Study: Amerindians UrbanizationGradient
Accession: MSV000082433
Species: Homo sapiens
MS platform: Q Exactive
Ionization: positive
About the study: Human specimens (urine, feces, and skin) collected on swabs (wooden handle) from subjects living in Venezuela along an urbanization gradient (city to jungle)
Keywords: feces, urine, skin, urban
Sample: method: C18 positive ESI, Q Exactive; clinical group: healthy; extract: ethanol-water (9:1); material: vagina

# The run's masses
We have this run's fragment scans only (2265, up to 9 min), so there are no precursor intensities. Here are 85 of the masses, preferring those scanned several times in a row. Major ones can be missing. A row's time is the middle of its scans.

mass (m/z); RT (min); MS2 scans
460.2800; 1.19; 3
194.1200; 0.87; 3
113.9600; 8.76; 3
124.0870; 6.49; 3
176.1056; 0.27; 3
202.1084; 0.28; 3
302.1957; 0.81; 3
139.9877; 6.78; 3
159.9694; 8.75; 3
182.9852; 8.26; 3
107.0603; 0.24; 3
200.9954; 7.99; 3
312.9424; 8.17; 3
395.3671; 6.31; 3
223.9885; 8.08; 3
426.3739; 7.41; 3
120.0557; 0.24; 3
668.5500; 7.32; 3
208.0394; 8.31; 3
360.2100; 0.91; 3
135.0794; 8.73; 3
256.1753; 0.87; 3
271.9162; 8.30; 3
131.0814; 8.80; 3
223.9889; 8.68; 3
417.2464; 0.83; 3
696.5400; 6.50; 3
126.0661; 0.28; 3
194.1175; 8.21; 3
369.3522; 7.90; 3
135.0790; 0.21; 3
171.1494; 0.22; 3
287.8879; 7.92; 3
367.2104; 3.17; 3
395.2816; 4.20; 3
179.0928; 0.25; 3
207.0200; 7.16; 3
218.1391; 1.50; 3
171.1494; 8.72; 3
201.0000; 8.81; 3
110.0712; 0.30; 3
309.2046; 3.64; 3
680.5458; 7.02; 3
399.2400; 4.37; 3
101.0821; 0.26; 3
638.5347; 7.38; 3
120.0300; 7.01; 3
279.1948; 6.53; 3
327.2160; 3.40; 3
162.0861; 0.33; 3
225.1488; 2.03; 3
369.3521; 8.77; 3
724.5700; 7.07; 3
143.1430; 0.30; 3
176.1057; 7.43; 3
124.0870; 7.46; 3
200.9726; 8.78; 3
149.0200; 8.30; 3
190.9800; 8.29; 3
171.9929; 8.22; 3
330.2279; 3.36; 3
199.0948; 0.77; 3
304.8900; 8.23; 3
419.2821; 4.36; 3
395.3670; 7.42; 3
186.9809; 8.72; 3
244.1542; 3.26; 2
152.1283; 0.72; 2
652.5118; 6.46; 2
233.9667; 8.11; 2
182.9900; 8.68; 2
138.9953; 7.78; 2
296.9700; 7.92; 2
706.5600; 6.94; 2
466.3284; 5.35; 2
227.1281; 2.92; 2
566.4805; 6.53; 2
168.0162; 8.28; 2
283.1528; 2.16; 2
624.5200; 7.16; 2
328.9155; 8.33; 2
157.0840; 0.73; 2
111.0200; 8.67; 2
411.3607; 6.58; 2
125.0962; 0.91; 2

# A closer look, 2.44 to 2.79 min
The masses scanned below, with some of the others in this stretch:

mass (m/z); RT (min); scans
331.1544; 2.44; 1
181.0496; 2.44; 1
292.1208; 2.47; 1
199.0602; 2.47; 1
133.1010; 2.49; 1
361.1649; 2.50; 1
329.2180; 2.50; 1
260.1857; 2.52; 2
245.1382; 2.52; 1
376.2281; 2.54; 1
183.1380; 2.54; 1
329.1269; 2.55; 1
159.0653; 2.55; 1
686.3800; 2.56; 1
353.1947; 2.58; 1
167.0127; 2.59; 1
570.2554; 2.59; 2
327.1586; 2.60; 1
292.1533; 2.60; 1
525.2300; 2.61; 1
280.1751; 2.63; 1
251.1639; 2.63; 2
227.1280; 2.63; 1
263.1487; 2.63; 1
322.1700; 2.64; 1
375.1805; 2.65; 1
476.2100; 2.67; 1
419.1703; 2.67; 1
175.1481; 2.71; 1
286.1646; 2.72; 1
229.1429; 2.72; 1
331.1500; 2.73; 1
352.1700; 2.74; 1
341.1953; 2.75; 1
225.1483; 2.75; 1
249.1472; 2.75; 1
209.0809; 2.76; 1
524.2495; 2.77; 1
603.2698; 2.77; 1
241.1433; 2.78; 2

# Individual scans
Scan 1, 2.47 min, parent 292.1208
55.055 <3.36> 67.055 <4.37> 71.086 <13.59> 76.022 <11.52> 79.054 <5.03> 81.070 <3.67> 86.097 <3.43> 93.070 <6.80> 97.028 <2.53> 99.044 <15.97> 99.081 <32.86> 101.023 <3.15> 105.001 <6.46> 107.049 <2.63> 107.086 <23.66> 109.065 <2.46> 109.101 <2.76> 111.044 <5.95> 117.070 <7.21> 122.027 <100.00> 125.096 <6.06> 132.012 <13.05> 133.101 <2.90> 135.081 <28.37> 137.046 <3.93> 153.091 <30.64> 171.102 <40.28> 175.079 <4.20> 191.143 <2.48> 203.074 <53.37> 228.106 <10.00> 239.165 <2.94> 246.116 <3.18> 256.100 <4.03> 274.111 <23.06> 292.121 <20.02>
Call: Likely formula C12H21NO5S ([M+H]+, ion C12H22NO5S+). Likely class: Carboxylic acids and derivatives.
Peaks: 67.055 C5H7+; 71.086 C5H11+; 76.022 C2H6NS+; 79.054 C6H7+; 93.070 C7H9+; 99.044 C5H7O2+; 99.081 C6H11O+; 105.001 C3H5O2S+; 107.086 C8H11+; 111.044 C6H7O2+; 117.070 C9H9+; 122.027 C3H8NO2S+; 132.012 C4H6NO2S+; 135.081 C9H11O+; 153.091 C9H13O2+; 171.102 C9H15O3+; 175.079 C8H15O2S+; 203.074 C9H15O3S+ (loss of C3H7NO2); 228.106 C11H18NO2S+ (loss of CH2O2 + H2O); 256.100 C12H18NO3S+ (loss of 2 H2O); 274.111 C12H20NO4S+ (loss of H2O); 292.121 precursor

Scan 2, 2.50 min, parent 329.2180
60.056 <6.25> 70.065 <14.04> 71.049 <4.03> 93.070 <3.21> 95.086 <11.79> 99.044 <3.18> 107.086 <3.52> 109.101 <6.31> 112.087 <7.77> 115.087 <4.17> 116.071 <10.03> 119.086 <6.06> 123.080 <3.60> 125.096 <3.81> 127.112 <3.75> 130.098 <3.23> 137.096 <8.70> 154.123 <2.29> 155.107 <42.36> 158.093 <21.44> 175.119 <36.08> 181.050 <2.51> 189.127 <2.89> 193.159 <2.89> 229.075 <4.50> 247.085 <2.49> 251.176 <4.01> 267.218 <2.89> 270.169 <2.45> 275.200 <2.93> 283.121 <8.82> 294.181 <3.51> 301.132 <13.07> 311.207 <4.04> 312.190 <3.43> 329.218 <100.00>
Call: Likely formula C15H28N4O4 ([M+H]+, ion C15H29N4O4+). Likely class: Carboxylic acids and derivatives.
Peaks: 70.065 C4H8N+; 71.049 C4H7O+; 93.070 C7H9+; 95.086 C7H11+; 99.044 C5H7O2+; 107.086 C8H11+; 109.101 C8H13+; 112.087 C5H10N3+; 115.087 C5H11N2O+; 116.071 C5H10NO2+; 119.086 C9H11+; 127.112 C8H15O+; 130.098 C5H12N3O+; 137.096 C9H13O+; 154.123 C9H16NO+; 155.107 C9H15O2+; 158.093 C6H12N3O2+; 175.119 C6H15N4O2+; 181.050 C9H9O4+; 189.127 C13H17O+; 193.159 C13H21O+; 251.176 C14H23N2O2+ (loss of CH6N2O2); 267.218 C14H27N4O+ (loss of CH2O3); 294.181 C15H24N3O3+ (loss of H2O + NH3); 311.207 C15H27N4O3+ (loss of H2O); 329.218 precursor

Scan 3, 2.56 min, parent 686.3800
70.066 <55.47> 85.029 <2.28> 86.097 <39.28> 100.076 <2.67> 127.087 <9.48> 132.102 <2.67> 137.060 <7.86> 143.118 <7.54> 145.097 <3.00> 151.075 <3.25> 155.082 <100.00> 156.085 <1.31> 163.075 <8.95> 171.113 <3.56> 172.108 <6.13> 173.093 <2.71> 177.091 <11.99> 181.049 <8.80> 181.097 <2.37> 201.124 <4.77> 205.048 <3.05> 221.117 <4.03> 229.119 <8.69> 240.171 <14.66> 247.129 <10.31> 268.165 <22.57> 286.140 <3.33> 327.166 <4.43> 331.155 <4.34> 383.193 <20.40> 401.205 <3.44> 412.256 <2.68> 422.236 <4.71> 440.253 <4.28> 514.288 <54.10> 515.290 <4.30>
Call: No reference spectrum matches. No confident formula. Low-mass fragments fit 172.108 C7H14N3O2+, 155.082 C7H11N2O2+, 143.118 C7H15N2O+, 86.097 C5H12N+, 70.066 C4H8N+. Possible markers: 86.097 (leucine or isoleucine immonium), 70.066 (proline immonium).

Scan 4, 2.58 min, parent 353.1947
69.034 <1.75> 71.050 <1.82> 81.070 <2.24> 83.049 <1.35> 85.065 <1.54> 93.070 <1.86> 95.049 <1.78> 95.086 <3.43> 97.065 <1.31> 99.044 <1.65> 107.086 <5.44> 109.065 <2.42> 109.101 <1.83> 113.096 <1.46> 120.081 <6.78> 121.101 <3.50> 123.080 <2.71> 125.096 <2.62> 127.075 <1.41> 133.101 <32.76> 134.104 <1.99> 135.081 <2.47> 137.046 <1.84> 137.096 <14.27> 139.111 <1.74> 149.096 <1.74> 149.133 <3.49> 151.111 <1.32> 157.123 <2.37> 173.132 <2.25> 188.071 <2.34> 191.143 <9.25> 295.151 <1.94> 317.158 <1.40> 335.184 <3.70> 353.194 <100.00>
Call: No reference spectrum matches. No confident formula. Mass differences fit H2O to 335.184, C6H10O5 to 191.143. Low-mass fragments fit 173.132 C13H17+, 157.123 C9H17O2+, 149.133 C11H17+, 135.081 C9H11O+, 120.081 C8H10N+, 109.101 C8H13+, 107.086 C8H11+, 99.044 C5H7O2+, 95.086 C7H11+, 95.049 C6H7O+, 93.070 C7H9+, 81.070 C6H9+, 71.050 C4H7O+, 69.034 C4H5O+. Possible markers: 120.081 (phenylalanine immonium).

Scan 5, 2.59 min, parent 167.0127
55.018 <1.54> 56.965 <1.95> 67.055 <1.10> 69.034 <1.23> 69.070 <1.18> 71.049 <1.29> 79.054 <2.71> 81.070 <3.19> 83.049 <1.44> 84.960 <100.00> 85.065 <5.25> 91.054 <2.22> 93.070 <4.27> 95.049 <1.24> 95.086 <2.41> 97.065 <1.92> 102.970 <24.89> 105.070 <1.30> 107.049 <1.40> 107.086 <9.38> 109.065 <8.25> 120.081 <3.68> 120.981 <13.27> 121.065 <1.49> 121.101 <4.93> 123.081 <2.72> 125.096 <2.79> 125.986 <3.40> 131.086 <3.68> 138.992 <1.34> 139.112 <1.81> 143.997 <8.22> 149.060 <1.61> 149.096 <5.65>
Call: Reads as inorganic or metal-containing ion.

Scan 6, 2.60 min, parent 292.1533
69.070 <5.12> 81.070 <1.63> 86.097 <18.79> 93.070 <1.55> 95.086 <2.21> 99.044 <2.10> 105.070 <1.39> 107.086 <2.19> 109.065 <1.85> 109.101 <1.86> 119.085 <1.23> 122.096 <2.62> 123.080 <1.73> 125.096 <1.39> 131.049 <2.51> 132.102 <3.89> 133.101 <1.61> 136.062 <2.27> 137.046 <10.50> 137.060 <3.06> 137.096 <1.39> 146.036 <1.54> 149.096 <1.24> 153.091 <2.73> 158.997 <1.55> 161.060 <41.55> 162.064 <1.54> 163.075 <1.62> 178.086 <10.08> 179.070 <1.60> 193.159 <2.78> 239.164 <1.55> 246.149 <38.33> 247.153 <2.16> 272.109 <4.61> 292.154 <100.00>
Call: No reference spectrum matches. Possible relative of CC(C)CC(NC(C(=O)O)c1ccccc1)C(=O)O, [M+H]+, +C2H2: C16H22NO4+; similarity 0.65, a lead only. Ranked ion formulas (unconfirmed): C16H22NO4+ 0.69. The first would be C16H21NO4 as [M+H]+. If C16H22NO4+: assigned ions: 246.149 C15H20NO2+, 193.159 C13H21O+, 178.086 C10H12NO2+, 161.060 C10H9O2+, 153.091 C9H13O2+, 137.060 C8H9O2+, 132.102 C6H14NO2+, 131.049 C9H7O+, 122.096 C8H12N+, 109.101 C8H13+, 109.065 C7H9O+, 107.086 C8H11+, 99.044 C5H7O2+, 95.086 C7H11+, 86.097 C5H12N+, 69.070 C5H9+. Mass differences fit CH2O2 to 246.149.

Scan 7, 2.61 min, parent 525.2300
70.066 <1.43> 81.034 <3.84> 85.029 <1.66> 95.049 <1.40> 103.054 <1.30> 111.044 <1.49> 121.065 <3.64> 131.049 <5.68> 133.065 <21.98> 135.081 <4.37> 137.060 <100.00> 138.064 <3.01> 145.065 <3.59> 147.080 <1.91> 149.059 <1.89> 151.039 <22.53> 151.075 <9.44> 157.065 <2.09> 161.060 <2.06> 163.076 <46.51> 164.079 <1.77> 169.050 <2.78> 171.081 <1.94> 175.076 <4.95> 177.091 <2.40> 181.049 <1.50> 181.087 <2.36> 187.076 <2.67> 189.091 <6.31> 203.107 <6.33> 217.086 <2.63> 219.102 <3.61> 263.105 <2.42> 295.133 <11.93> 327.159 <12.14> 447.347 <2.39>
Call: [M+H]+ of C26H36O11; a weak lead is Secoisolariciresinol monoglucoside, COc1cc(CC(CO)C(COC2OC(CO)C(O)C(O)C2O)Cc2ccc(O)c(OC)c2)ccc1O or something close to it. Likely class: Lignan glycosides.
Peaks: 131.049 C9H7O+; 133.065 C9H9O+; 135.081 C9H11O+; 137.060 C8H9O2+; 151.039 C8H7O3+; 151.075 C9H11O2+; 163.076 C10H11O2+; 175.076 C11H11O2+; 189.091 C12H13O2+; 203.107 C13H15O2+; 327.159 C20H23O4+
Chance of each structure for C26H36O11 [M+H]+: Secoisolariciresinol monoglucoside, COc1cc(CC(CO)C(COC2OC(CO)C(O)C(O)C2O)Cc2ccc(O)c(OC)c2)ccc1O (27%); other (73%)

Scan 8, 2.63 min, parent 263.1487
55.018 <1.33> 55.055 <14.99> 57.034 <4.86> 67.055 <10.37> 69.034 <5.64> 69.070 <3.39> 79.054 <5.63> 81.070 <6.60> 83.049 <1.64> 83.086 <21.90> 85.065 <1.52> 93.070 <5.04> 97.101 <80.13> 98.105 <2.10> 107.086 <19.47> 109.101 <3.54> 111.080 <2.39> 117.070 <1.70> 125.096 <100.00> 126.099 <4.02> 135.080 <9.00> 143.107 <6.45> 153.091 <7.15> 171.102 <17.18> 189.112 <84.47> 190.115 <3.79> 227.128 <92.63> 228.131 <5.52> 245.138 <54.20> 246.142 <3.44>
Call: Probably MG 9:1;O2, C12H22O6, as [M+H]+.
Peaks: 55.055 C4H7+; 57.034 C3H5O+; 67.055 C5H7+; 69.034 C4H5O+; 79.054 C6H7+; 81.070 C6H9+; 83.086 C6H11+; 93.070 C7H9+; 97.101 C7H13+; 107.086 C8H11+; 135.080 C9H11O+; 143.107 C8H15O2+; 153.091 C9H13O2+; 171.102 C9H15O3+ (loss of C3H8O3); 189.112 C9H17O4+ (loss of C3H6O2); 227.128 C12H19O4+ (loss of 2 H2O); 245.138 C12H21O5+ (loss of H2O)

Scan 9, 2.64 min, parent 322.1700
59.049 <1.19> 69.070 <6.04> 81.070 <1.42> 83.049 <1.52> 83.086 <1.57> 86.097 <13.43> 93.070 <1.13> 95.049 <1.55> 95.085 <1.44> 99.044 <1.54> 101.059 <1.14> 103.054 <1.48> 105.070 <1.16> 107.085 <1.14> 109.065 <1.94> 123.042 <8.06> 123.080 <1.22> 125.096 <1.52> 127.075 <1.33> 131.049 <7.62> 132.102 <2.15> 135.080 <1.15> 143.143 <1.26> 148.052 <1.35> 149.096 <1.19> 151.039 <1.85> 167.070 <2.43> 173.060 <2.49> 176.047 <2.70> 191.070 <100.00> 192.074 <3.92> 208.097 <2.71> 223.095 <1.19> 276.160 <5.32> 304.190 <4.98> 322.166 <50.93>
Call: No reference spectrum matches. No confident formula. Low-mass fragments fit 86.097 C5H12N+, 69.070 C5H9+.

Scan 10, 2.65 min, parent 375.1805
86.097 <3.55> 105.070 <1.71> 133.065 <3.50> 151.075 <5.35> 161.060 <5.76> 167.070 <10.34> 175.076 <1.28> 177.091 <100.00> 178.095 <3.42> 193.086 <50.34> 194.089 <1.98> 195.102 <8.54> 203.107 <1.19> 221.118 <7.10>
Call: Likely formula C21H26O6 ([M+H]+, ion C21H27O6+).
Peaks: 151.075 C9H11O2+; 161.060 C10H9O2+; 167.070 C9H11O3+; 177.091 C11H13O2+; 193.086 C11H13O3+; 195.102 C11H15O3+; 221.118 C13H17O3+
Chance of each structure for C21H26O6 [M+H]+: Hexahydrocurcumin, COc1cc(CCC(=O)CC(O)CCc2ccc(O)c(OC)c2)ccc1O (5%); CC=Cc1cc(OC)c(O)c(C(CO)Cc2cc(OC)c(O)c(OC)c2)c1 (4%); COc1cc(C2Oc3c(OC)cc(CCCO)cc3C2C)cc(OC)c1O (in silico) (4%); other (87%)

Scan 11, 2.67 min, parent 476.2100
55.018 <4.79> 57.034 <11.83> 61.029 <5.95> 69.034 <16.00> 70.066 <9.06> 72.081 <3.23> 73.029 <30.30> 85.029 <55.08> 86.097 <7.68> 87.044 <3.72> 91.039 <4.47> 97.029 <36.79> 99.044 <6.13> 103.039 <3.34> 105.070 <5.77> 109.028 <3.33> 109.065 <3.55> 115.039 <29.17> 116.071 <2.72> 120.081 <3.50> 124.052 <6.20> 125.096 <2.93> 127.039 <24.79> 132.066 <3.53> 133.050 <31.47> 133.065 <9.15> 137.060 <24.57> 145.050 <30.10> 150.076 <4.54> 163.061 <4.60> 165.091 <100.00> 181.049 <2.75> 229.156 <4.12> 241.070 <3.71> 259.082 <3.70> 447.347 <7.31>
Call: Likely formula C21H30O11 ([M+NH4]+, ion C21H34NO11+). Likely class: Organooxygen compounds.
Peaks: 55.018 C3H3O+; 57.034 C3H5O+; 61.029 C2H5O2+; 69.034 C4H5O+; 73.029 C3H5O2+; 85.029 C4H5O2+; 91.039 C3H7O3+; 97.029 C5H5O2+; 99.044 C5H7O2+; 105.070 C8H9+; 115.039 C5H7O3+; 127.039 C6H7O3+; 133.050 C5H9O4+; 133.065 C9H9O+; 137.060 C8H9O2+; 145.050 C6H9O4+; 150.076 C5H12NO4+; 163.061 C6H11O5+; 165.091 C10H13O2+
Chance of each structure for C21H30O11 [M+NH4]+: Gein, C=CCc1ccc(OC2OC(COC3OCC(O)C(O)C3O)C(O)C(O)C2O)c(OC)c1 (44%); other (56%)

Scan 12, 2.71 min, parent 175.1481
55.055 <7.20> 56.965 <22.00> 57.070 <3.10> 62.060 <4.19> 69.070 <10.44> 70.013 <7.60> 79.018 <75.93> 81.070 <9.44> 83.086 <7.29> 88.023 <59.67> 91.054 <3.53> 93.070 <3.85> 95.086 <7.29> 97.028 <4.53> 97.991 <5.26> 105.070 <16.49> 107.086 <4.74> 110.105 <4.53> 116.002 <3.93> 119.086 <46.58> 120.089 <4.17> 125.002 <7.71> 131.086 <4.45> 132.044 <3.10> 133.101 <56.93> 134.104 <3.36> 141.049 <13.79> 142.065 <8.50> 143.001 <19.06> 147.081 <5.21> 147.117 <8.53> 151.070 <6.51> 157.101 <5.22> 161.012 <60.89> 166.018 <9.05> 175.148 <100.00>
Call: Ion formula C13H19+; adduct and structure open.

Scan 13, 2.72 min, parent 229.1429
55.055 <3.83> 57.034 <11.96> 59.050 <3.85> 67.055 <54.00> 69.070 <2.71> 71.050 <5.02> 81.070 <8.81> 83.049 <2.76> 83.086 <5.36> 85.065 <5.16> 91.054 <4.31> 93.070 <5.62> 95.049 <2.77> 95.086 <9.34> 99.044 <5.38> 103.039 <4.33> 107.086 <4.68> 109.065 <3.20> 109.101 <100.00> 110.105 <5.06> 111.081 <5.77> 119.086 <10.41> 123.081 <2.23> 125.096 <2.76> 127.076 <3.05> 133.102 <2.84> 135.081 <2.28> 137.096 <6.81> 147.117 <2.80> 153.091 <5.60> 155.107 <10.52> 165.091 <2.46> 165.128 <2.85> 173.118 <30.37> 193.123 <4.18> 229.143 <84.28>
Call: Likely formula C12H20O4 ([M+H]+, ion C12H21O4+). This scan alone may not settle the call.
Peaks: 57.034 C3H5O+; 67.055 C5H7+; 71.050 C4H7O+; 81.070 C6H9+; 83.086 C6H11+; 85.065 C5H9O+; 91.054 C7H7+; 93.070 C7H9+; 95.086 C7H11+; 99.044 C5H7O2+; 103.039 C4H7O3+; 107.086 C8H11+; 109.101 C8H13+; 111.081 C7H11O+; 119.086 C9H11+; 137.096 C9H13O+ (loss of C3H8O3); 153.091 C9H13O2+ (loss of C3H8O2); 155.107 C9H15O2+ (loss of C3H6O2); 173.118 C9H17O3+ (loss of C3H4O); 193.123 C12H17O2+ (loss of 2 H2O); 229.143 precursor

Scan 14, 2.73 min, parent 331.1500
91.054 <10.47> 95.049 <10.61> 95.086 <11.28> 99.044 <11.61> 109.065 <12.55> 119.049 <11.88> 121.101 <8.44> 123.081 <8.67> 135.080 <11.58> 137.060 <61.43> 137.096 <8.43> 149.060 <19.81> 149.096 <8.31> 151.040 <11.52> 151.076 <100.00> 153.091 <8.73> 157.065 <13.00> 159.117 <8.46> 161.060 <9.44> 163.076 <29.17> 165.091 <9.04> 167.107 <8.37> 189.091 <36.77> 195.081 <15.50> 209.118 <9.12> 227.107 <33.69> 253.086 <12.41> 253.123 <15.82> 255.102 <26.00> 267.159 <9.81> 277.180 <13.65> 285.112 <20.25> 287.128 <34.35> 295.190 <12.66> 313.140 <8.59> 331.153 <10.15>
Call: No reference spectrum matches. No confident formula. Low-mass fragments fit 159.117 C12H15+, 109.065 C7H9O+, 99.044 C5H7O2+, 95.086 C7H11+, 95.049 C6H7O+, 91.054 C7H7+.

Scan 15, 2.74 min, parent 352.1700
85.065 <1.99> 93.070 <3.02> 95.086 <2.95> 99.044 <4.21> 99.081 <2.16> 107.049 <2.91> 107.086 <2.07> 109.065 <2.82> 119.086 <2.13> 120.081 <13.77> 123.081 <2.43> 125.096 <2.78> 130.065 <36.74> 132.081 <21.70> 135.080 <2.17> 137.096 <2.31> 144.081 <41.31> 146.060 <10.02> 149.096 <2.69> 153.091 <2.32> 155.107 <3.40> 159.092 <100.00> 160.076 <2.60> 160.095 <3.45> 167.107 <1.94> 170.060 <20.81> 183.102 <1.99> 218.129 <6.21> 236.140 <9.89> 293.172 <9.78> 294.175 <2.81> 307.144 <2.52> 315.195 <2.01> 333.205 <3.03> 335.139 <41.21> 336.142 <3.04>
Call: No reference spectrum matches. No confident formula. Low-mass fragments fit 159.092 C10H11N2+, 144.081 C10H10N+, 132.081 C9H10N+, 130.065 C9H8N+, 120.081 C8H10N+. Possible markers: 159.092 (tryptophan immonium), 130.065 (indole methylene).

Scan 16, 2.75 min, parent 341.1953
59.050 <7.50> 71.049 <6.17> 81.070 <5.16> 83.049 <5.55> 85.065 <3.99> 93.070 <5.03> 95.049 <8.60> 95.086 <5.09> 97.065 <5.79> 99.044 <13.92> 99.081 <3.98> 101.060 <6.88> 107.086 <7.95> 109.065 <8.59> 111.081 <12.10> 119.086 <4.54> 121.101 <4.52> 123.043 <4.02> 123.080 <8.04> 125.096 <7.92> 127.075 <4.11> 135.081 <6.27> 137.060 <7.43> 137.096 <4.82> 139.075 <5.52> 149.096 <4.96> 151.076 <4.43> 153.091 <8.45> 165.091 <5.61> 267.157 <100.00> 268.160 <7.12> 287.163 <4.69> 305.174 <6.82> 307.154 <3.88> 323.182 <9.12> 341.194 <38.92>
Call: Ion formula C18H29O6+; adduct and structure open. This scan alone may not settle the call.

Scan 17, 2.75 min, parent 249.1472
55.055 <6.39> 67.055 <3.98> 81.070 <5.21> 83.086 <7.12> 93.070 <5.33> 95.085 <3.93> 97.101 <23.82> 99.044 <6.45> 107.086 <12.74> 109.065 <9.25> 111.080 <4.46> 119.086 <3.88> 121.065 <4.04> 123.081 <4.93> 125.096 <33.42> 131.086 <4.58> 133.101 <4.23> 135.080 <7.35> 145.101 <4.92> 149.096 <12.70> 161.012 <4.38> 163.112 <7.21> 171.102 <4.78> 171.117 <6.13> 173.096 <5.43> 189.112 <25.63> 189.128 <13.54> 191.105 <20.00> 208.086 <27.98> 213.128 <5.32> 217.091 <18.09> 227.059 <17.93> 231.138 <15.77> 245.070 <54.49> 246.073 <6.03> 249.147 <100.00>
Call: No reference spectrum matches. No confident formula. Mass differences fit H2O to 231.138. Low-mass fragments fit 171.117 C13H15+, 163.112 C11H15O+, 149.096 C10H13O+, 145.101 C11H13+, 131.086 C10H11+, 119.086 C9H11+, 109.065 C7H9O+, 107.086 C8H11+, 97.101 C7H13+, 95.085 C7H11+, 93.070 C7H9+, 83.086 C6H11+, 81.070 C6H9+, 67.055 C5H7+, 55.055 C4H7+.

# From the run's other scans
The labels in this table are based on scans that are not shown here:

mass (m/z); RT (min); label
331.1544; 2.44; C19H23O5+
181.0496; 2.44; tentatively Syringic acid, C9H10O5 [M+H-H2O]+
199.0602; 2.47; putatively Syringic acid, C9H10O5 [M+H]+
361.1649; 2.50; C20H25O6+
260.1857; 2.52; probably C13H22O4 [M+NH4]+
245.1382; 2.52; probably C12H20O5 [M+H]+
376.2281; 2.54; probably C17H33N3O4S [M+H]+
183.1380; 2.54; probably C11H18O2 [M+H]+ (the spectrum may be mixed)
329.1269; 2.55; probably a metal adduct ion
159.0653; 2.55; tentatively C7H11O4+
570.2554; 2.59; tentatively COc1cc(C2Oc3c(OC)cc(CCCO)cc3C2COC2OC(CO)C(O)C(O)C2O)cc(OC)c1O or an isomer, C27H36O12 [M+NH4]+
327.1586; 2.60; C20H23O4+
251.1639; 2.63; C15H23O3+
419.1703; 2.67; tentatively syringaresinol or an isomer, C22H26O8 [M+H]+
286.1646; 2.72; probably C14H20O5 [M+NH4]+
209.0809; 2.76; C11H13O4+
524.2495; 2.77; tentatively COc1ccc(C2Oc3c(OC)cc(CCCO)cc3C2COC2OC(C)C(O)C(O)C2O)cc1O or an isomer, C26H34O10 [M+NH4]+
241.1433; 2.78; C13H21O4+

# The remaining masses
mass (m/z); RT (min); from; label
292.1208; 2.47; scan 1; probably C12H21NO5S [M+H]+
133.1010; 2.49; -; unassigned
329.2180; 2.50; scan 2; probably C15H28N4O4 [M+H]+
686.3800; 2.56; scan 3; unassigned
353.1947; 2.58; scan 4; unassigned
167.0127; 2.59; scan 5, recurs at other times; probably an inorganic or metal-containing ion (perhaps background, or a peak's tail)
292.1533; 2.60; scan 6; unassigned
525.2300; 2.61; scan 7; tentatively Secoisolariciresinol monoglucoside or an isomer, C26H36O11 [M+H]+
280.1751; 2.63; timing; probably [M+NH4]+ of the molecule that gives 263.1487 (likely MG 9:1;O2)
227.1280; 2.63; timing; probably [M+H-2H2O]+ of the molecule that gives 263.1487 (likely MG 9:1;O2)
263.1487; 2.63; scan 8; likely MG 9:1;O2, C12H22O6 [M+H]+
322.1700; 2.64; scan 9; unassigned
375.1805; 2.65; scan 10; probably C21H26O6 [M+H]+
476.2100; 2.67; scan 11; probably C21H30O11 [M+NH4]+
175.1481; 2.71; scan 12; probably C13H19+
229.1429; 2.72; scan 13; probably C12H20O4 [M+H]+
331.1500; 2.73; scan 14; unassigned
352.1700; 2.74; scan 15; unassigned
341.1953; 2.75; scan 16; probably C18H29O6+
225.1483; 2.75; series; likely an ethoxylated polymer, in a series with steps of C2H4O
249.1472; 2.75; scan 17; unassigned
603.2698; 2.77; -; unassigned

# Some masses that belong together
- At 2.63 min, 3 masses probably come from one molecule, likely MG 9:1;O2 (C12H22O6): 263.1487 [M+H]+, 280.1751 [M+NH4]+ and 227.1280 [M+H-2H2O]+.